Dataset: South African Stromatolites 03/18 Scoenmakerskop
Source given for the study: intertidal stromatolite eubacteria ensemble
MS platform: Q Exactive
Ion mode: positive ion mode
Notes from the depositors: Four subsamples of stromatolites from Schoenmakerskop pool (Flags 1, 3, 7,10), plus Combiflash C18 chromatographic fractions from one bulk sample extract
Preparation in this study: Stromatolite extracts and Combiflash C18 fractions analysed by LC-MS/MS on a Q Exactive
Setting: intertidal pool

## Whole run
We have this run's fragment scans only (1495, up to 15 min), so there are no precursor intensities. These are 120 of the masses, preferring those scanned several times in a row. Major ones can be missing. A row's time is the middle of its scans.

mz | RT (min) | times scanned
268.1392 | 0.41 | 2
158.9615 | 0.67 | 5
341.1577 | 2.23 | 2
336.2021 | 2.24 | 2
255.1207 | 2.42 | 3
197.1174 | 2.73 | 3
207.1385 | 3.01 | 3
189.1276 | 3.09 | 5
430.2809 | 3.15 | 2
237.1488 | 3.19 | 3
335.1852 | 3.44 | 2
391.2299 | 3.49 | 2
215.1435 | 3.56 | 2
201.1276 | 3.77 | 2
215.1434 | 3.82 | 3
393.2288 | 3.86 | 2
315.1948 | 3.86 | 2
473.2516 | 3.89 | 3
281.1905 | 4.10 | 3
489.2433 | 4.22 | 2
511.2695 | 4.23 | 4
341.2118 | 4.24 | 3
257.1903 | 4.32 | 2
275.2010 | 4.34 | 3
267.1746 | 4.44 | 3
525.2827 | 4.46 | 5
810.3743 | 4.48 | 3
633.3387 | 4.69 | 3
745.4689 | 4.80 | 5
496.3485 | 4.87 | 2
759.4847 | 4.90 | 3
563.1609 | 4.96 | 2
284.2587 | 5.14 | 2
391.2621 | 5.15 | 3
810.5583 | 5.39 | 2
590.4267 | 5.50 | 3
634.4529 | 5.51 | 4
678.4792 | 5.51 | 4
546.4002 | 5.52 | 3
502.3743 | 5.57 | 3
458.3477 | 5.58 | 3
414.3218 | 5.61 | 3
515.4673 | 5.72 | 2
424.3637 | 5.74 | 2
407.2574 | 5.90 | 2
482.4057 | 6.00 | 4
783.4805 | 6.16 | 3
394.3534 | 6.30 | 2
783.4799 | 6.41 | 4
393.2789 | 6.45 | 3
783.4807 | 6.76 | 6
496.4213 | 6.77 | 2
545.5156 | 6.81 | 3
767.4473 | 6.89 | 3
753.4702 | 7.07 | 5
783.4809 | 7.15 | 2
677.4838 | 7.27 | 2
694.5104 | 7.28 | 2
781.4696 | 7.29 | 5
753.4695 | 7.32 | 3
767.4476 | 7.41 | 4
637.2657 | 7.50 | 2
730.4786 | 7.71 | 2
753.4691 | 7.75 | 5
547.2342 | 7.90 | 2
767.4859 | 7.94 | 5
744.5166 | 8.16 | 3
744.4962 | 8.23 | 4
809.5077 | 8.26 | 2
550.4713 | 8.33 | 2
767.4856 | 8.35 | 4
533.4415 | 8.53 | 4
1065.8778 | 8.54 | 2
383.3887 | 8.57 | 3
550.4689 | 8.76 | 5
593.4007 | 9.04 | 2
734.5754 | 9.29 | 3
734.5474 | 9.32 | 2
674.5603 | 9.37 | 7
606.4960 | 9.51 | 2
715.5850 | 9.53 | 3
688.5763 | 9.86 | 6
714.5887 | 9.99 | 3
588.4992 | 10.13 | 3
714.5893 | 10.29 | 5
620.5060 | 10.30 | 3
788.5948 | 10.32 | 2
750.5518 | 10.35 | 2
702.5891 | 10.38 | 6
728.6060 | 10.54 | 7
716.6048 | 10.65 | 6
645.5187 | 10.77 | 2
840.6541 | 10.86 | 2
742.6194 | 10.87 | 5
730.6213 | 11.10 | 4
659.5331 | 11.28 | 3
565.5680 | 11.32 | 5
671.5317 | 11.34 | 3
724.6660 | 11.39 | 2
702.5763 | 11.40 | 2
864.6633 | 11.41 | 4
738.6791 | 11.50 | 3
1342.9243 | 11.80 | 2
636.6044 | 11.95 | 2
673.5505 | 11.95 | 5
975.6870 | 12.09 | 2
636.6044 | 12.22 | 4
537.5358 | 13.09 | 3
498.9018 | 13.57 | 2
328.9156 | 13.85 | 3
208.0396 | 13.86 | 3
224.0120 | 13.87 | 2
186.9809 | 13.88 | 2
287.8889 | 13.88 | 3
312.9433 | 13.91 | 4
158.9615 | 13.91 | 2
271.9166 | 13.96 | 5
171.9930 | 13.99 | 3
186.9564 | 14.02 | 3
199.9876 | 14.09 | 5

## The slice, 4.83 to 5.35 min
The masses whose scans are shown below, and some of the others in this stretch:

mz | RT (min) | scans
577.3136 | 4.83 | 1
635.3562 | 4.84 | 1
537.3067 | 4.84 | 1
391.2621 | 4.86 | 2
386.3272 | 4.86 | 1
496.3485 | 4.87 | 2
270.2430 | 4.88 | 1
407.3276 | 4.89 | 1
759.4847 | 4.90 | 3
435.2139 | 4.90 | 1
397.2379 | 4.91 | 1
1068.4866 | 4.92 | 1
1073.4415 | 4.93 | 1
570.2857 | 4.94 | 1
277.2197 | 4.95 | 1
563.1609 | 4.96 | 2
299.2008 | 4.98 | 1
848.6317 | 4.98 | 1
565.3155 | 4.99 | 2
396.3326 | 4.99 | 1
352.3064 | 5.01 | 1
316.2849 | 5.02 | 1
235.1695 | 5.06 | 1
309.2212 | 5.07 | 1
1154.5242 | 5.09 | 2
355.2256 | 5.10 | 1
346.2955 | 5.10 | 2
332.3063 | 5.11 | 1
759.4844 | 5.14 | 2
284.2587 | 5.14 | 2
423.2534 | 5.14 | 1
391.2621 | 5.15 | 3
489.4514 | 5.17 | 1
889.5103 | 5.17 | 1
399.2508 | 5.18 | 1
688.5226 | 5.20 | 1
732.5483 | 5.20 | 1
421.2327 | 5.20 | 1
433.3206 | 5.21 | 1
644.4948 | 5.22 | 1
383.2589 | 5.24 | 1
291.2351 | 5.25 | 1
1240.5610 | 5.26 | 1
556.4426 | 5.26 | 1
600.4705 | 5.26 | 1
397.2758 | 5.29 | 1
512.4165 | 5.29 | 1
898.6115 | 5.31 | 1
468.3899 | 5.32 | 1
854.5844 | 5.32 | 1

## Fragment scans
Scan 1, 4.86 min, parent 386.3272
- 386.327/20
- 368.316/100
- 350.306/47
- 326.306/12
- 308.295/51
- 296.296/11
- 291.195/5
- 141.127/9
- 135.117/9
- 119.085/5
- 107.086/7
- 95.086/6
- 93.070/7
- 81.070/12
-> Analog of Cer 20:1;O2; mass difference +44.0262, +C2H4O. Formula C22H43NO4, [M+H]+. The formula is firmer than the structure.
Assigned peaks:
m/z 81.070 C6H9+
m/z 93.070 C7H9+
m/z 95.086 C7H11+
m/z 107.086 C8H11+
m/z 135.117 C10H15+
m/z 141.127 C9H17O+
m/z 296.296 C19H38NO+
m/z 308.295 C20H38NO+
m/z 326.306 C20H40NO2+
m/z 350.306 C22H40NO2+
m/z 368.316 C22H42NO3+
m/z 386.327 C22H44NO4+ precursor

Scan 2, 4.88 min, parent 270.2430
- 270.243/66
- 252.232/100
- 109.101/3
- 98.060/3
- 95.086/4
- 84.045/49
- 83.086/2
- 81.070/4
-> The ion is C16H32NO2+.
Chance of each structure for C16H31NO2 [M+H]+:
CCCCCCCCCCCC(O)C1CCC(=O)N1 (in silico) 12%
not listed 88%
Assigned peaks:
m/z 81.070 C6H9+
m/z 84.045 C4H6NO+
m/z 95.086 C7H11+
m/z 252.232 C16H30NO+
m/z 270.243 C16H32NO2+ precursor

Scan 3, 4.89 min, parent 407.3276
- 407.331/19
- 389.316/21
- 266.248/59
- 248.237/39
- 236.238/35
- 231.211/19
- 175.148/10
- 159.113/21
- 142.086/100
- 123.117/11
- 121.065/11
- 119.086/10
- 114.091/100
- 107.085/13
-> The ion is C24H43N2O3+. Class: Carboxylic acids and derivatives.
Assigned peaks:
m/z 107.085 C8H11+
m/z 114.091 C6H12NO+
m/z 119.086 C9H11+
m/z 121.065 C8H9O+
m/z 123.117 C9H15+
m/z 142.086 C7H12NO2+
m/z 159.113 C7H15N2O2+
m/z 175.148 C13H19+
m/z 231.211 C17H27+
m/z 236.238 C16H30N+
m/z 248.237 C17H30N+
m/z 266.248 C17H32NO+
m/z 389.316 C24H41N2O2+
m/z 407.331 C24H43N2O3+ precursor

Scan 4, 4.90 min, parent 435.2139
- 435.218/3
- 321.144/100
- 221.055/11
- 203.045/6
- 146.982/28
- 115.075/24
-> Ion C18H37NaO8P+, likely [M+Na]+ of C18H37O8P; structure open.
Chance of each structure for C18H37O8P [M+Na]+:
bis(2-butoxyethyl) 2-(4-oxobutoxy)ethyl phosphate, CCCCOCCOP(=O)(OCCOCCCC)OCCOCCCC=O 11%
CCCCOCCOP(=O)(OCCOCCCC)OCCOC(=O)CCC (in silico) 8%
CCCCOCCOP(=O)(OCCOCCCC)OCCOC(=O)C(C)C (in silico) 3%
not listed 78%
Assigned peaks:
m/z 115.075 C6H11O2+
m/z 146.982 C2H5NaO4P+
m/z 203.045 C6H13NaO4P+
m/z 221.055 C6H15NaO5P+
m/z 321.144 C12H27NaO6P+

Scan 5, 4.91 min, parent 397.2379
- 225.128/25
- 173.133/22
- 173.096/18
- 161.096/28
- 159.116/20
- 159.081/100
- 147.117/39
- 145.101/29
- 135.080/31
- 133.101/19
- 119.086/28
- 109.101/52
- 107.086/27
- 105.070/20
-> The ion is C25H33O4+.
Assigned peaks:
m/z 105.070 C8H9+
m/z 107.086 C8H11+
m/z 109.101 C8H13+
m/z 119.086 C9H11+
m/z 133.101 C10H13+
m/z 135.080 C9H11O+
m/z 145.101 C11H13+
m/z 147.117 C11H15+
m/z 159.081 C11H11O+
m/z 159.116 C12H15+
m/z 161.096 C11H13O+
m/z 173.096 C12H13O+
m/z 173.133 C13H17+
m/z 225.128 C16H17O+

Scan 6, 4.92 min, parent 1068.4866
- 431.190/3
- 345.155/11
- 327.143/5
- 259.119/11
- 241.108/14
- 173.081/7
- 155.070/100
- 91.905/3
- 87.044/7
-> Ion C48H78NO25+, likely [M+NH4]+ of C48H74O25; structure open. Class: Carboxylic acids and derivatives.
Chance of each structure for C48H74O25 [M+NH4]+:
CC(O)CC(=O)OC(C)CC(=O)OC(C)CC(=O)OC(C)CC(=O)OC(C)CC(=O)OC(C)CC(=O)OC(C)CC(=O)OC(C)CC(=O)OC(C)CC(=O)OC(C)CC(=O)OC(C)CC(=O)OC(C)CC(=O)O (in silico) 21%
not listed 79%
Assigned peaks:
m/z 87.044 C4H7O2+
m/z 155.070 C8H11O3+
m/z 173.081 C8H13O4+
m/z 241.108 C12H17O5+
m/z 259.119 C12H19O6+
m/z 327.143 C16H23O7+
m/z 345.155 C16H25O8+

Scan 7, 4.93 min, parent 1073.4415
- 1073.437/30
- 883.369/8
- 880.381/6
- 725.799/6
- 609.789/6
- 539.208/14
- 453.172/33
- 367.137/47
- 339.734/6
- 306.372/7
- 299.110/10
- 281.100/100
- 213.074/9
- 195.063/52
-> Appears at about the same time as scan 6, and together they fit one molecule, C48H74O25, as [M+NH4]+ there and [M+Na]+ here. The ion is then C48H74NaO25+.
Assigned peaks:
m/z 195.063 C8H12NaO4+
m/z 213.074 C8H14NaO5+
m/z 281.100 C12H18NaO6+
m/z 299.110 C12H20NaO7+
m/z 367.137 C16H24NaO8+
m/z 453.172 C20H30NaO10+
m/z 883.369 C35H63O25+
m/z 1073.437 C48H74NaO25+ precursor

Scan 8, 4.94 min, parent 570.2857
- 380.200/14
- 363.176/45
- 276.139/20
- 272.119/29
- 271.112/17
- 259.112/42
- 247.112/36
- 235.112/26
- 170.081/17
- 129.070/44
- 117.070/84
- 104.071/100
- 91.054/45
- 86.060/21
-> Formula candidates: C35H40NO6+ 0.57. If C35H40NO6+: fragment formulas: 380.200 C27H26NO+, 363.176 C27H23O+, 276.139 C19H18NO+, 271.112 C20H15O+, 259.112 C19H15O+, 247.112 C18H15O+, 235.112 C17H15O+, 170.081 C8H12NO3+, 129.070 C10H9+, 117.070 C9H9+, 104.071 C4H10NO2+, 91.054 C7H7+, 86.060 C4H8NO+.

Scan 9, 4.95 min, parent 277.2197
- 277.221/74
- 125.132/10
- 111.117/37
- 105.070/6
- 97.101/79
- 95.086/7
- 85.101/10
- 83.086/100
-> By mass alone: 85.101 C6H13+. Formula candidates: C15H33O2S+ 0.38.

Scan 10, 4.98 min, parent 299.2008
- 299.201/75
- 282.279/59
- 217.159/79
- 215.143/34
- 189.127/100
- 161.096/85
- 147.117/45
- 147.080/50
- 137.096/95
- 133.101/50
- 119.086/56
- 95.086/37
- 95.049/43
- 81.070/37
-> The ion is C20H27O2+.
Assigned peaks:
m/z 81.070 C6H9+
m/z 95.049 C6H7O+
m/z 95.086 C7H11+
m/z 119.086 C9H11+
m/z 133.101 C10H13+
m/z 137.096 C9H13O+
m/z 147.080 C10H11O+
m/z 147.117 C11H15+
m/z 161.096 C11H13O+
m/z 189.127 C13H17O+
m/z 215.143 C15H19O+
m/z 217.159 C15H21O+
m/z 299.201 C20H27O2+ precursor

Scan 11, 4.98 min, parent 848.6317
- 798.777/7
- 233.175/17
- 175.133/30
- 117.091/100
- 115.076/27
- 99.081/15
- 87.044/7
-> Likely CC(O)COC(C)COC(C)COC(C)COC(C)COC(C)COC(C)COC(C)COC(C)COC(C)COC(C)COC(C)COC(C)COC(C)CO (C42H86O15, [M+NH4]+).
Chance of each structure for C42H86O15 [M+NH4]+:
CC(O)COC(C)COC(C)COC(C)COC(C)COC(C)COC(C)COC(C)COC(C)COC(C)COC(C)COC(C)COC(C)COC(C)CO 78%
not listed 22%
Assigned peaks:
m/z 87.044 C4H7O2+
m/z 99.081 C6H11O+
m/z 115.076 C6H11O2+
m/z 117.091 C6H13O2+
m/z 175.133 C9H19O3+
m/z 233.175 C12H25O4+

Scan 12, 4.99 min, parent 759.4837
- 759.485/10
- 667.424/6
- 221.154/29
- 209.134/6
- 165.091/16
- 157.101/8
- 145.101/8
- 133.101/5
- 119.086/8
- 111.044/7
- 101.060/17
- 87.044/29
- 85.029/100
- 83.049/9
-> Formula candidates: C47H67O8+ 0.58. The first would be C47H66O8 as [M+H]+. If C47H67O8+: assigned product ions: 221.154 C14H21O2+, 165.091 C10H13O2+, 157.101 C12H13+, 145.101 C11H13+, 133.101 C10H13+, 119.086 C9H11+, 111.044 C6H7O2+, 101.060 C5H9O2+, 87.044 C4H7O2+, 85.029 C4H5O2+, 83.049 C5H7O+.

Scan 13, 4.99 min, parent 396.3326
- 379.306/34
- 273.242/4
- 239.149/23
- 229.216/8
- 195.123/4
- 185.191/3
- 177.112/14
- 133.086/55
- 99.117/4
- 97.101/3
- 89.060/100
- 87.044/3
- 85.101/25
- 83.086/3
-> [M+NH4]+ of C20H42O6; a weak lead is 2-[2-[2-[2-(2-decoxyethoxy)ethoxy]ethoxy]ethoxy]ethanol, CCCCCCCCCCOCCOCCOCCOCCOCCO or something close to it.
Assigned peaks:
m/z 85.101 C6H13+
m/z 89.060 C4H9O2+
m/z 133.086 C6H13O3+
m/z 177.112 C8H17O4+
m/z 239.149 C10H23O6+
m/z 379.306 C20H43O6+

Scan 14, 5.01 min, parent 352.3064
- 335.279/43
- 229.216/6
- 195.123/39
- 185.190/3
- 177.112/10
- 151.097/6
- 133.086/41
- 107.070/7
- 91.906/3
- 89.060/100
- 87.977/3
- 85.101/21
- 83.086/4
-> Ion C18H42NO5+, likely [M+NH4]+ of C18H38O5; structure open. Class: Organooxygen compounds.
Chance of each structure for C18H38O5 [M+NH4]+:
2-[2-[2-(2-decoxyethoxy)ethoxy]ethoxy]ethanol, CCCCCCCCCCOCCOCCOCCOCCO 37%
2-[2-[2-[2-(8-methylnonoxy)ethoxy]ethoxy]ethoxy]ethanol, CC(C)CCCCCCCOCCOCCOCCOCCO 5%
not listed 58%
Assigned peaks:
m/z 85.101 C6H13+
m/z 107.070 C4H11O3+
m/z 151.097 C6H15O4+
m/z 195.123 C8H19O5+
m/z 335.279 C18H39O5+

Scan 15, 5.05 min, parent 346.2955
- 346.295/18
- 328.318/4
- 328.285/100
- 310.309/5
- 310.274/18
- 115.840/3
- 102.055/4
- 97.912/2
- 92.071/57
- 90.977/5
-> Ion C19H40NO4+, likely [M+H]+ of C19H39NO4; structure open.
Chance of each structure for C19H39NO4 [M+H]+:
CCCCCCCCCCCCCCC(O)C(=O)NC(CO)CO (in silico) 14%
not listed 86%
Assigned peaks:
m/z 92.071 C3H10NO2+
m/z 310.274 C19H36NO2+
m/z 328.285 C19H38NO3+
m/z 346.295 C19H40NO4+ precursor

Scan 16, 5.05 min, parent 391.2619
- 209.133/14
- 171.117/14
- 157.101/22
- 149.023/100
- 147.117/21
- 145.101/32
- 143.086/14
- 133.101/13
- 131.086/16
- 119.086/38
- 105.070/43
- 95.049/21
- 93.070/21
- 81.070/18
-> Best ion formula, uncertain: C27H35O2+. A better scan would help confirm this.
Assigned peaks:
m/z 81.070 C6H9+
m/z 93.070 C7H9+
m/z 95.049 C6H7O+
m/z 105.070 C8H9+
m/z 119.086 C9H11+
m/z 131.086 C10H11+
m/z 133.101 C10H13+
m/z 143.086 C11H11+
m/z 145.101 C11H13+
m/z 147.117 C11H15+
m/z 157.101 C12H13+
m/z 171.117 C13H15+
m/z 209.133 C16H17+

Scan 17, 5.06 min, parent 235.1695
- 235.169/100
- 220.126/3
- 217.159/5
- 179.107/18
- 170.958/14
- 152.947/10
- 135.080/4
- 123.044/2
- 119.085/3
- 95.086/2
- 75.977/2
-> The ion is C15H23O2+.
Assigned peaks:
m/z 95.086 C7H11+
m/z 119.085 C9H11+
m/z 123.044 C7H7O2+
m/z 135.080 C9H11O+
m/z 179.107 C11H15O2+
m/z 217.159 C15H21O+
m/z 235.169 C15H23O2+ precursor

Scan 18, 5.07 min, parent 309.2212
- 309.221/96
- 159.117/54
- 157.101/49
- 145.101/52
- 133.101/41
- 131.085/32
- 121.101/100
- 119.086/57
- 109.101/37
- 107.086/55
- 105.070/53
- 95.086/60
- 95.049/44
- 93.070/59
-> The ion is C22H29O+. A better scan would help confirm this.
Assigned peaks:
m/z 93.070 C7H9+
m/z 95.049 C6H7O+
m/z 95.086 C7H11+
m/z 105.070 C8H9+
m/z 107.086 C8H11+
m/z 109.101 C8H13+
m/z 119.086 C9H11+
m/z 121.101 C9H13+
m/z 131.085 C10H11+
m/z 133.101 C10H13+
m/z 145.101 C11H13+
m/z 157.101 C12H13+
m/z 159.117 C12H15+
m/z 309.221 C22H29O+ precursor

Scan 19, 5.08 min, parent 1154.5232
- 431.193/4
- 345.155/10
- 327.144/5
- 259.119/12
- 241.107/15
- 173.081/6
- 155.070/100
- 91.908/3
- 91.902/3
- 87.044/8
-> Ion C52H84NO27+, likely [M+NH4]+ of C52H80O27; structure open. Class: Carboxylic acids and derivatives.
Chance of each structure for C52H80O27 [M+NH4]+:
CC(O)CC(=O)OC(C)CC(=O)OC(C)CC(=O)OC(C)CC(=O)OC(C)CC(=O)OC(C)CC(=O)OC(C)CC(=O)OC(C)CC(=O)OC(C)CC(=O)OC(C)CC(=O)OC(C)CC(=O)OC(C)CC(=O)OC(C)CC(=O)O (in silico) 19%
not listed 81%
Assigned peaks:
m/z 87.044 C4H7O2+
m/z 155.070 C8H11O3+
m/z 173.081 C8H13O4+
m/z 241.107 C12H17O5+
m/z 259.119 C12H19O6+
m/z 327.144 C16H23O7+
m/z 345.155 C16H25O8+
m/z 431.193 C20H31O10+

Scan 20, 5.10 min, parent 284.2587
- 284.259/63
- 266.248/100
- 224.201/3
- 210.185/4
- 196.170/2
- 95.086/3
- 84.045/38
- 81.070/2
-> Ion C17H34NO2+, likely [M+H]+ of C17H33NO2; structure open.
Assigned peaks:
m/z 84.045 C4H6NO+
m/z 210.185 C13H24NO+
m/z 266.248 C17H32NO+
m/z 284.259 C17H34NO2+ precursor

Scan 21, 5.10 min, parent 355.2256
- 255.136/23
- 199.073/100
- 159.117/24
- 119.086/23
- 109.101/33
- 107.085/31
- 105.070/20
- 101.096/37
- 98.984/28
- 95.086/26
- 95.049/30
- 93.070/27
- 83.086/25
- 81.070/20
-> Ion C16H36O6P+, likely [M+H]+ of C16H35O6P; structure open. A better scan would help confirm this.
Chance of each structure for C16H35O6P [M+H]+:
CCCCOCCOP(=O)(OCCCC)OCCOCCCC (in silico) 18%
not listed 82%
Assigned peaks:
m/z 81.070 C6H9+
m/z 83.086 C6H11+
m/z 93.070 C7H9+
m/z 95.049 C6H7O+
m/z 95.086 C7H11+
m/z 98.984 H4O4P+
m/z 101.096 C6H13O+
m/z 105.070 C8H9+
m/z 107.085 C8H11+
m/z 109.101 C8H13+
m/z 119.086 C9H11+
m/z 159.117 C12H15+
m/z 199.073 C6H16O5P+
m/z 255.136 C10H24O5P+

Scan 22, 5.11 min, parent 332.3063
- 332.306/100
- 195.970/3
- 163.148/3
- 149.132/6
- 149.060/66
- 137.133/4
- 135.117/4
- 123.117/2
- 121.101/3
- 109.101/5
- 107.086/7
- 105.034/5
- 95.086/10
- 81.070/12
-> By mass alone: 149.132 C11H17+, 137.133 C10H17+, 135.117 C10H15+, 109.101 C8H13+, 107.086 C8H11+, 95.086 C7H11+, 81.070 C6H9+.

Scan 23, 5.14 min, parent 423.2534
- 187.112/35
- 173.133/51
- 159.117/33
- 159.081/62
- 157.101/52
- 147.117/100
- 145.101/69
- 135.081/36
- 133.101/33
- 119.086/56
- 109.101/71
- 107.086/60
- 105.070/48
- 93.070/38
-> Best ion formula, uncertain: C27H35O4+.
Assigned peaks:
m/z 93.070 C7H9+
m/z 105.070 C8H9+
m/z 107.086 C8H11+
m/z 109.101 C8H13+
m/z 119.086 C9H11+
m/z 133.101 C10H13+
m/z 135.081 C9H11O+
m/z 145.101 C11H13+
m/z 147.117 C11H15+
m/z 157.101 C12H13+
m/z 159.081 C11H11O+
m/z 159.117 C12H15+
m/z 173.133 C13H17+
m/z 187.112 C13H15O+

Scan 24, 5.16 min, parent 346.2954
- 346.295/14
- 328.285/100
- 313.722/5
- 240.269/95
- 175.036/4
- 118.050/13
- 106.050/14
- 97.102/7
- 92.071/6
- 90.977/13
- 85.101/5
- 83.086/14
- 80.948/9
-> Ion C19H40NO4+, likely [M+H]+ of C19H39NO4; structure open.
Assigned peaks:
m/z 83.086 C6H11+
m/z 85.101 C6H13+
m/z 92.071 C3H10NO2+
m/z 97.102 C7H13+
m/z 106.050 C3H8NO3+
m/z 118.050 C4H8NO3+
m/z 240.269 C16H34N+
m/z 328.285 C19H38NO3+
m/z 346.295 C19H40NO4+ precursor

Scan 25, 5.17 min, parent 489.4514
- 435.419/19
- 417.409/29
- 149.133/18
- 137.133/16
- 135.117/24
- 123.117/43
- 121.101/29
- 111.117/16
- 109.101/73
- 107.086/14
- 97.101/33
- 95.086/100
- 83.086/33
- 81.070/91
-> Ion C29H61O5+, likely [M+H]+ of C29H60O5; structure open. Class: Fatty Acyls.
Assigned peaks:
m/z 81.070 C6H9+
m/z 83.086 C6H11+
m/z 95.086 C7H11+
m/z 97.101 C7H13+
m/z 107.086 C8H11+
m/z 109.101 C8H13+
m/z 111.117 C8H15+
m/z 121.101 C9H13+
m/z 123.117 C9H15+
m/z 135.117 C10H15+
m/z 137.133 C10H17+
m/z 149.133 C11H17+
m/z 417.409 C29H53O+
m/z 435.419 C29H55O2+

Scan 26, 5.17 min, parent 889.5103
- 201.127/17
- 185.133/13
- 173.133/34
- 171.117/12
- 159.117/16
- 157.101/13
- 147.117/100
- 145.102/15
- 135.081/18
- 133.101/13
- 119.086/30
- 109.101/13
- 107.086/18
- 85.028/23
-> Ion C52H73O12+, likely [M+H]+ of C52H72O12; structure open. Class: Prenol lipids.
Chance of each structure for C52H72O12 [M+H]+:
astaxanthin dirhamnoside, CC(C=CC=C(C)C=CC1=C(C)C(=O)C(OC2OC(C)C(O)C(O)C2O)CC1(C)C)=CC=CC=C(C)C=CC=C(C)C=CC1=C(C)C(=O)C(OC2OC(C)C(O)C(O)C2O)CC1(C)C 19%
not listed 81%
Assigned peaks:
m/z 85.028 C4H5O2+
m/z 107.086 C8H11+
m/z 109.101 C8H13+
m/z 119.086 C9H11+
m/z 133.101 C10H13+
m/z 135.081 C9H11O+
m/z 145.102 C11H13+
m/z 147.117 C11H15+
m/z 157.101 C12H13+
m/z 159.117 C12H15+
m/z 171.117 C13H15+
m/z 173.133 C13H17+
m/z 185.133 C14H17+
m/z 201.127 C14H17O+

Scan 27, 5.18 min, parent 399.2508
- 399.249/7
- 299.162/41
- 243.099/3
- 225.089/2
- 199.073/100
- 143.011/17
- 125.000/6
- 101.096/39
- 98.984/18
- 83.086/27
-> Tri(butoxyethyl)phosphate, C18H39O7P, [M+H]+, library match (level 2). SMILES CCCCOCCOP(=O)(OCCOCCCC)OCCOCCCC.
Assigned peaks:
m/z 83.086 C6H11+
m/z 98.984 H4O4P+
m/z 101.096 C6H13O+ from *CCOCCCC
m/z 125.000 C2H6O4P+
m/z 143.011 C2H8O5P+
m/z 199.073 C6H16O5P+
m/z 225.089 C8H18O5P+
m/z 243.099 C8H20O6P+
m/z 299.162 C12H28O6P+ from *OP(=O)(OCCOCCCC)OCCOCCCC
m/z 399.249 C18H40O7P+ precursor

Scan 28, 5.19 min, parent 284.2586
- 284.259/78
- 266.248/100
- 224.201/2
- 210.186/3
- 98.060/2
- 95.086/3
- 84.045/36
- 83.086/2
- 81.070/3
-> Ion C17H34NO2+, likely [M+H]+ of C17H33NO2; structure open.
Assigned peaks:
m/z 84.045 C4H6NO+
m/z 266.248 C17H32NO+
m/z 284.259 C17H34NO2+ precursor

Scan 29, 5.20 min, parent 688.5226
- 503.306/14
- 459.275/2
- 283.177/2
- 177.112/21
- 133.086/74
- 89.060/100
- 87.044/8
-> Ion C34H74NO12+, likely [M+NH4]+ of C34H70O12; structure open.
Chance of each structure for C34H70O12 [M+NH4]+:
CCCCCCCCCCCCOCCOCCOCCOCCOCCOCCOCCOCCOCCOCCOCCO 36%
CCCCCCCCCCC(C)OCCOCCOCCOCCOCCOCCOCCOCCOCCOCCOCCO (in silico) 4%
not listed 60%
Assigned peaks:
m/z 87.044 C4H7O2+
m/z 89.060 C4H9O2+
m/z 133.086 C6H13O3+
m/z 177.112 C8H17O4+
m/z 503.306 C22H47O12+

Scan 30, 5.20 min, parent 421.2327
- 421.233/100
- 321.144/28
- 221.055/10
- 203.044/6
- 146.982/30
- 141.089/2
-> Elutes with scan 27, and the two masses fit one molecule, C18H39O7P, as [M+H]+ there and [M+Na]+ here. The ion is then C18H39NaO7P+.
Chance of each structure for C18H39O7P [M+Na]+:
Tri(butoxyethyl)phosphate, CCCCOCCOP(=O)(OCCOCCCC)OCCOCCCC 14%
not listed 86%
Assigned peaks:
m/z 141.089 C6H14NaO2+
m/z 146.982 C2H5NaO4P+
m/z 203.044 C6H13NaO4P+
m/z 221.055 C6H15NaO5P+
m/z 321.144 C12H27NaO6P+
m/z 421.233 C18H39NaO7P+ precursor

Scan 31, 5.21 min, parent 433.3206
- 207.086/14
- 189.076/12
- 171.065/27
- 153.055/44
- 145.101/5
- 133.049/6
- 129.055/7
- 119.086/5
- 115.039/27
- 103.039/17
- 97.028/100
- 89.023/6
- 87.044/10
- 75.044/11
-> By mass alone: 153.055 C8H9O3+, 129.055 C6H9O3+, 115.039 C5H7O3+, 103.039 C4H7O3+, 97.028 C5H5O2+, 89.023 C3H5O3+, 87.044 C4H7O2+, 75.044 C3H7O2+.

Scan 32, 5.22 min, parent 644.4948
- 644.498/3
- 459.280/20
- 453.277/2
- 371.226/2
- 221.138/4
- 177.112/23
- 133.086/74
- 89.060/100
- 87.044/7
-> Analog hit: Polidocanol | CCCCCCCCCCCCOCCOCCOCCOCCOCCOCCOCCOCCOCCO | [M+NH4]+ | delta +44.0262 | +C2H4O. Ion C32H70NO11+, neutral C32H66O11. The scaffold is a hypothesis.
Assigned peaks:
m/z 87.044 C4H7O2+
m/z 89.060 C4H9O2+
m/z 133.086 C6H13O3+
m/z 177.112 C8H17O4+
m/z 221.138 C10H21O5+
m/z 459.280 C20H43O11+
m/z 644.498 C32H70NO11+ precursor

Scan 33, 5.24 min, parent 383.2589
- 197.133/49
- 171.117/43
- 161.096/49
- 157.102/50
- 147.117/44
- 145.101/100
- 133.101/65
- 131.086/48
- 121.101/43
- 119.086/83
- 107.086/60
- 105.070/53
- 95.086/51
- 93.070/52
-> The ion is C25H35O3+. Class: Prenol lipids.
Assigned peaks:
m/z 93.070 C7H9+
m/z 95.086 C7H11+
m/z 105.070 C8H9+
m/z 107.086 C8H11+
m/z 119.086 C9H11+
m/z 121.101 C9H13+
m/z 131.086 C10H11+
m/z 133.101 C10H13+
m/z 145.101 C11H13+
m/z 147.117 C11H15+
m/z 157.102 C12H13+
m/z 161.096 C11H13O+
m/z 171.117 C13H15+
m/z 197.133 C15H17+

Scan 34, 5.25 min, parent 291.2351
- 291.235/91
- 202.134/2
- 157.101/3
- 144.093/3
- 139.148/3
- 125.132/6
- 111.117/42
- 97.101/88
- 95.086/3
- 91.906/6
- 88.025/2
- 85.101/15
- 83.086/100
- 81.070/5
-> By mass alone: 85.101 C6H13+, 83.086 C6H11+, 81.070 C6H9+. Formula candidates: C16H35O2S+ 0.13.

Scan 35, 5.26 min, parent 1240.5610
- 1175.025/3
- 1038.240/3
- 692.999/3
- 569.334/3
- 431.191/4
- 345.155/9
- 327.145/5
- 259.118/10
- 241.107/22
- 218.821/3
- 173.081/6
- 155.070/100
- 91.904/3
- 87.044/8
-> Ion C56H90NO29+, likely [M+NH4]+ of C56H86O29; structure open. Class: Carboxylic acids and derivatives.
Chance of each structure for C56H86O29 [M+NH4]+:
CC(O)CC(=O)OC(C)CC(=O)OC(C)CC(=O)OC(C)CC(=O)OC(C)CC(=O)OC(C)CC(=O)OC(C)CC(=O)OC(C)CC(=O)OC(C)CC(=O)OC(C)CC(=O)OC(C)CC(=O)OC(C)CC(=O)OC(C)CC(=O)OC(C)CC(=O)O (in silico) 21%
not listed 79%
Assigned peaks:
m/z 87.044 C4H7O2+
m/z 155.070 C8H11O3+
m/z 173.081 C8H13O4+
m/z 241.107 C12H17O5+
m/z 259.118 C12H19O6+
m/z 327.145 C16H23O7+
m/z 345.155 C16H25O8+
m/z 431.191 C20H31O10+

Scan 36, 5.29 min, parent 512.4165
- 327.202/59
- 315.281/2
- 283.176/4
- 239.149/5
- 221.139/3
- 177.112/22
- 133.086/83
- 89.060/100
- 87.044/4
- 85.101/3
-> Ion C26H58NO8+, likely [M+NH4]+ of C26H54O8; structure open. Class: Organooxygen compounds.
Assigned peaks:
m/z 87.044 C4H7O2+
m/z 89.060 C4H9O2+
m/z 133.086 C6H13O3+
m/z 177.112 C8H17O4+
m/z 239.149 C10H23O6+
m/z 283.176 C12H27O7+
m/z 327.202 C14H31O8+

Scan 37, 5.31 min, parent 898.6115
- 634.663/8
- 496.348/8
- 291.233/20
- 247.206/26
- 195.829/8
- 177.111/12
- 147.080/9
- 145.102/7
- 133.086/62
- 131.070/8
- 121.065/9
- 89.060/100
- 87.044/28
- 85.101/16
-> [M+NH4]+ of C45H84O16; a weak lead is CCCCCCCCCc1ccc(OCCOCCOCCOCCOCCOCCOCCOCCOCCOCCOCCOCCOCCOCCOCCO)cc1 or something close to it.
Chance of each structure for C45H84O16 [M+NH4]+:
CCCCCCCCCc1ccc(OCCOCCOCCOCCOCCOCCOCCOCCOCCOCCOCCOCCOCCOCCOCCO)cc1 39%
CCC(C)CCC(CC)c1ccc(OCCOCCOCCOCCOCCOCCOCCOCCOCCOCCOCCOCCOCCOCCOCCO)cc1 4%
not listed 57%
Assigned peaks:
m/z 85.101 C6H13+
m/z 87.044 C4H7O2+
m/z 89.060 C4H9O2+
m/z 121.065 C8H9O+
m/z 131.070 C6H11O3+
m/z 133.086 C6H13O3+
m/z 145.102 C11H13+
m/z 147.080 C10H11O+
m/z 247.206 C17H27O+
m/z 291.233 C19H31O2+
m/z 496.348 C24H50NO9+

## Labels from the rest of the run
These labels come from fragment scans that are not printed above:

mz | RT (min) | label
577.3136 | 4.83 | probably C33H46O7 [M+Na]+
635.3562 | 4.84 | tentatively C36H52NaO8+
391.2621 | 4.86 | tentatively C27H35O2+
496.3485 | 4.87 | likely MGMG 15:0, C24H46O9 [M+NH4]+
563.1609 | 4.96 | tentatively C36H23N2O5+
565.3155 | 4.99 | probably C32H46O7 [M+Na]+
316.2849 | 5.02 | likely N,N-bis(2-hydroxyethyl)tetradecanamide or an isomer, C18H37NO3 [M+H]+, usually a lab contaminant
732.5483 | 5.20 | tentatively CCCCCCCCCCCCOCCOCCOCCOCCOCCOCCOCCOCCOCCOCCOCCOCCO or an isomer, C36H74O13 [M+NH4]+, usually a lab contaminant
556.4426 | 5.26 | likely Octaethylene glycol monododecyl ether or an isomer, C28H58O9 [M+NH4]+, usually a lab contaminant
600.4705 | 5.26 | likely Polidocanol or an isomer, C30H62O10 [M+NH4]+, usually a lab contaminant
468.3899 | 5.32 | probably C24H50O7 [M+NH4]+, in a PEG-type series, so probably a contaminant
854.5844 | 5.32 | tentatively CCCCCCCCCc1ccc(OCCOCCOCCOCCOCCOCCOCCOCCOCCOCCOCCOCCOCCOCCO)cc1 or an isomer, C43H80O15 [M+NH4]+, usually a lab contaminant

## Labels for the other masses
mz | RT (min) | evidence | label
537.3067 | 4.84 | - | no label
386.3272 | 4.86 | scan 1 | probably C22H43NO4 [M+H]+
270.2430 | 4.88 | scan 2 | C16H32NO2+
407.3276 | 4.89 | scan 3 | C24H43N2O3+
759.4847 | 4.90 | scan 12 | no label
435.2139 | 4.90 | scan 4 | probably C18H37O8P [M+Na]+
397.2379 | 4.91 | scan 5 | C25H33O4+
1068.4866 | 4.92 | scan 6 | probably C48H74O25 [M+NH4]+
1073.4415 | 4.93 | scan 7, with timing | probably [M+Na]+ of the molecule that gives 1068.4866 (C48H74O25)
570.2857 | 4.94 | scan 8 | no label
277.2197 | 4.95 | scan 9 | no label
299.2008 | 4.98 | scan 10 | C20H27O2+
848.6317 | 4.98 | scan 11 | likely CC(O)COC(C)COC(C)COC(C)COC(C)COC(C)COC(C)COC(C)COC(C)COC(C)COC(C)COC(C)COC(C)COC(C)CO, C42H86O15 [M+NH4]+, usually a lab contaminant
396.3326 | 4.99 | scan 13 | tentatively 2-[2-[2-[2-(2-decoxyethoxy)ethoxy]ethoxy]ethoxy]ethanol or an isomer, C20H42O6 [M+NH4]+, usually a lab contaminant
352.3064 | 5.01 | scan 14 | probably C18H38O5 [M+NH4]+
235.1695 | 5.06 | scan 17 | C15H23O2+
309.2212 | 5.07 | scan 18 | probably C22H29O+
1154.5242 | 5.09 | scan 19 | probably C52H80O27 [M+NH4]+
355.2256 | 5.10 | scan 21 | probably C16H35O6P [M+H]+
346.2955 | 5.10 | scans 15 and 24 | probably C19H39NO4 [M+H]+
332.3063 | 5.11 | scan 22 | no label
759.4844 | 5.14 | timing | probably [M+2Na-H]+ of the molecule that gives 732.5483 (C36H74O13), usually a lab contaminant
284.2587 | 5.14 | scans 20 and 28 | probably C17H33NO2 [M+H]+
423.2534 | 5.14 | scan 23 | tentatively C27H35O4+
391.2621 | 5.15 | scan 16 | tentatively C27H35O2+
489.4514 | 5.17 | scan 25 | probably C29H60O5 [M+H]+
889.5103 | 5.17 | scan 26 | probably C52H72O12 [M+H]+
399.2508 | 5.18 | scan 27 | putatively Tri(butoxyethyl)phosphate, C18H39O7P [M+H]+, usually a lab contaminant
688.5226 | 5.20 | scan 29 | probably C34H70O12 [M+NH4]+, in a PEG-type series, so probably a contaminant
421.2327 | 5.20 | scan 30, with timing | probably [M+Na]+ of the molecule that gives 399.2508 (putatively Tri(butoxyethyl)phosphate), usually a lab contaminant
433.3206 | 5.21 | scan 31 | no label
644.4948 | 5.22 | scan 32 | probably C32H66O11 [M+NH4]+, in a PEG-type series, so probably a contaminant
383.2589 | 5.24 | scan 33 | C25H35O3+
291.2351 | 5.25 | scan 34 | no label
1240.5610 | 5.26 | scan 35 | probably C56H86O29 [M+NH4]+
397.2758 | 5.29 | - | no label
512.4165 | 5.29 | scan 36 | probably C26H54O8 [M+NH4]+, in a PEG-type series, so probably a contaminant
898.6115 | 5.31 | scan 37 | tentatively CCCCCCCCCc1ccc(OCCOCCOCCOCCOCCOCCOCCOCCOCCOCCOCCOCCOCCOCCOCCO)cc1 or an isomer, C45H84O16 [M+NH4]+, usually a lab contaminant

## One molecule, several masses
- At 4.92 min, 2 masses probably come from one molecule, C48H74O25: 1068.4866 [M+NH4]+ and 1073.4415 [M+Na]+.
- At 5.18 min, 2 masses probably come from one molecule, putatively Tri(butoxyethyl)phosphate (C18H39O7P), usually a lab contaminant: 399.2508 [M+H]+ and 421.2327 [M+Na]+.
- At 5.20 min, 2 masses probably come from one molecule, tentatively CCCCCCCCCCCCOCCOCCOCCOCCOCCOCCOCCOCCOCCOCCOCCOCCO or an isomer (C36H74O13), usually a lab contaminant: 732.5483 [M+NH4]+ and 759.4844 [M+2Na-H]+.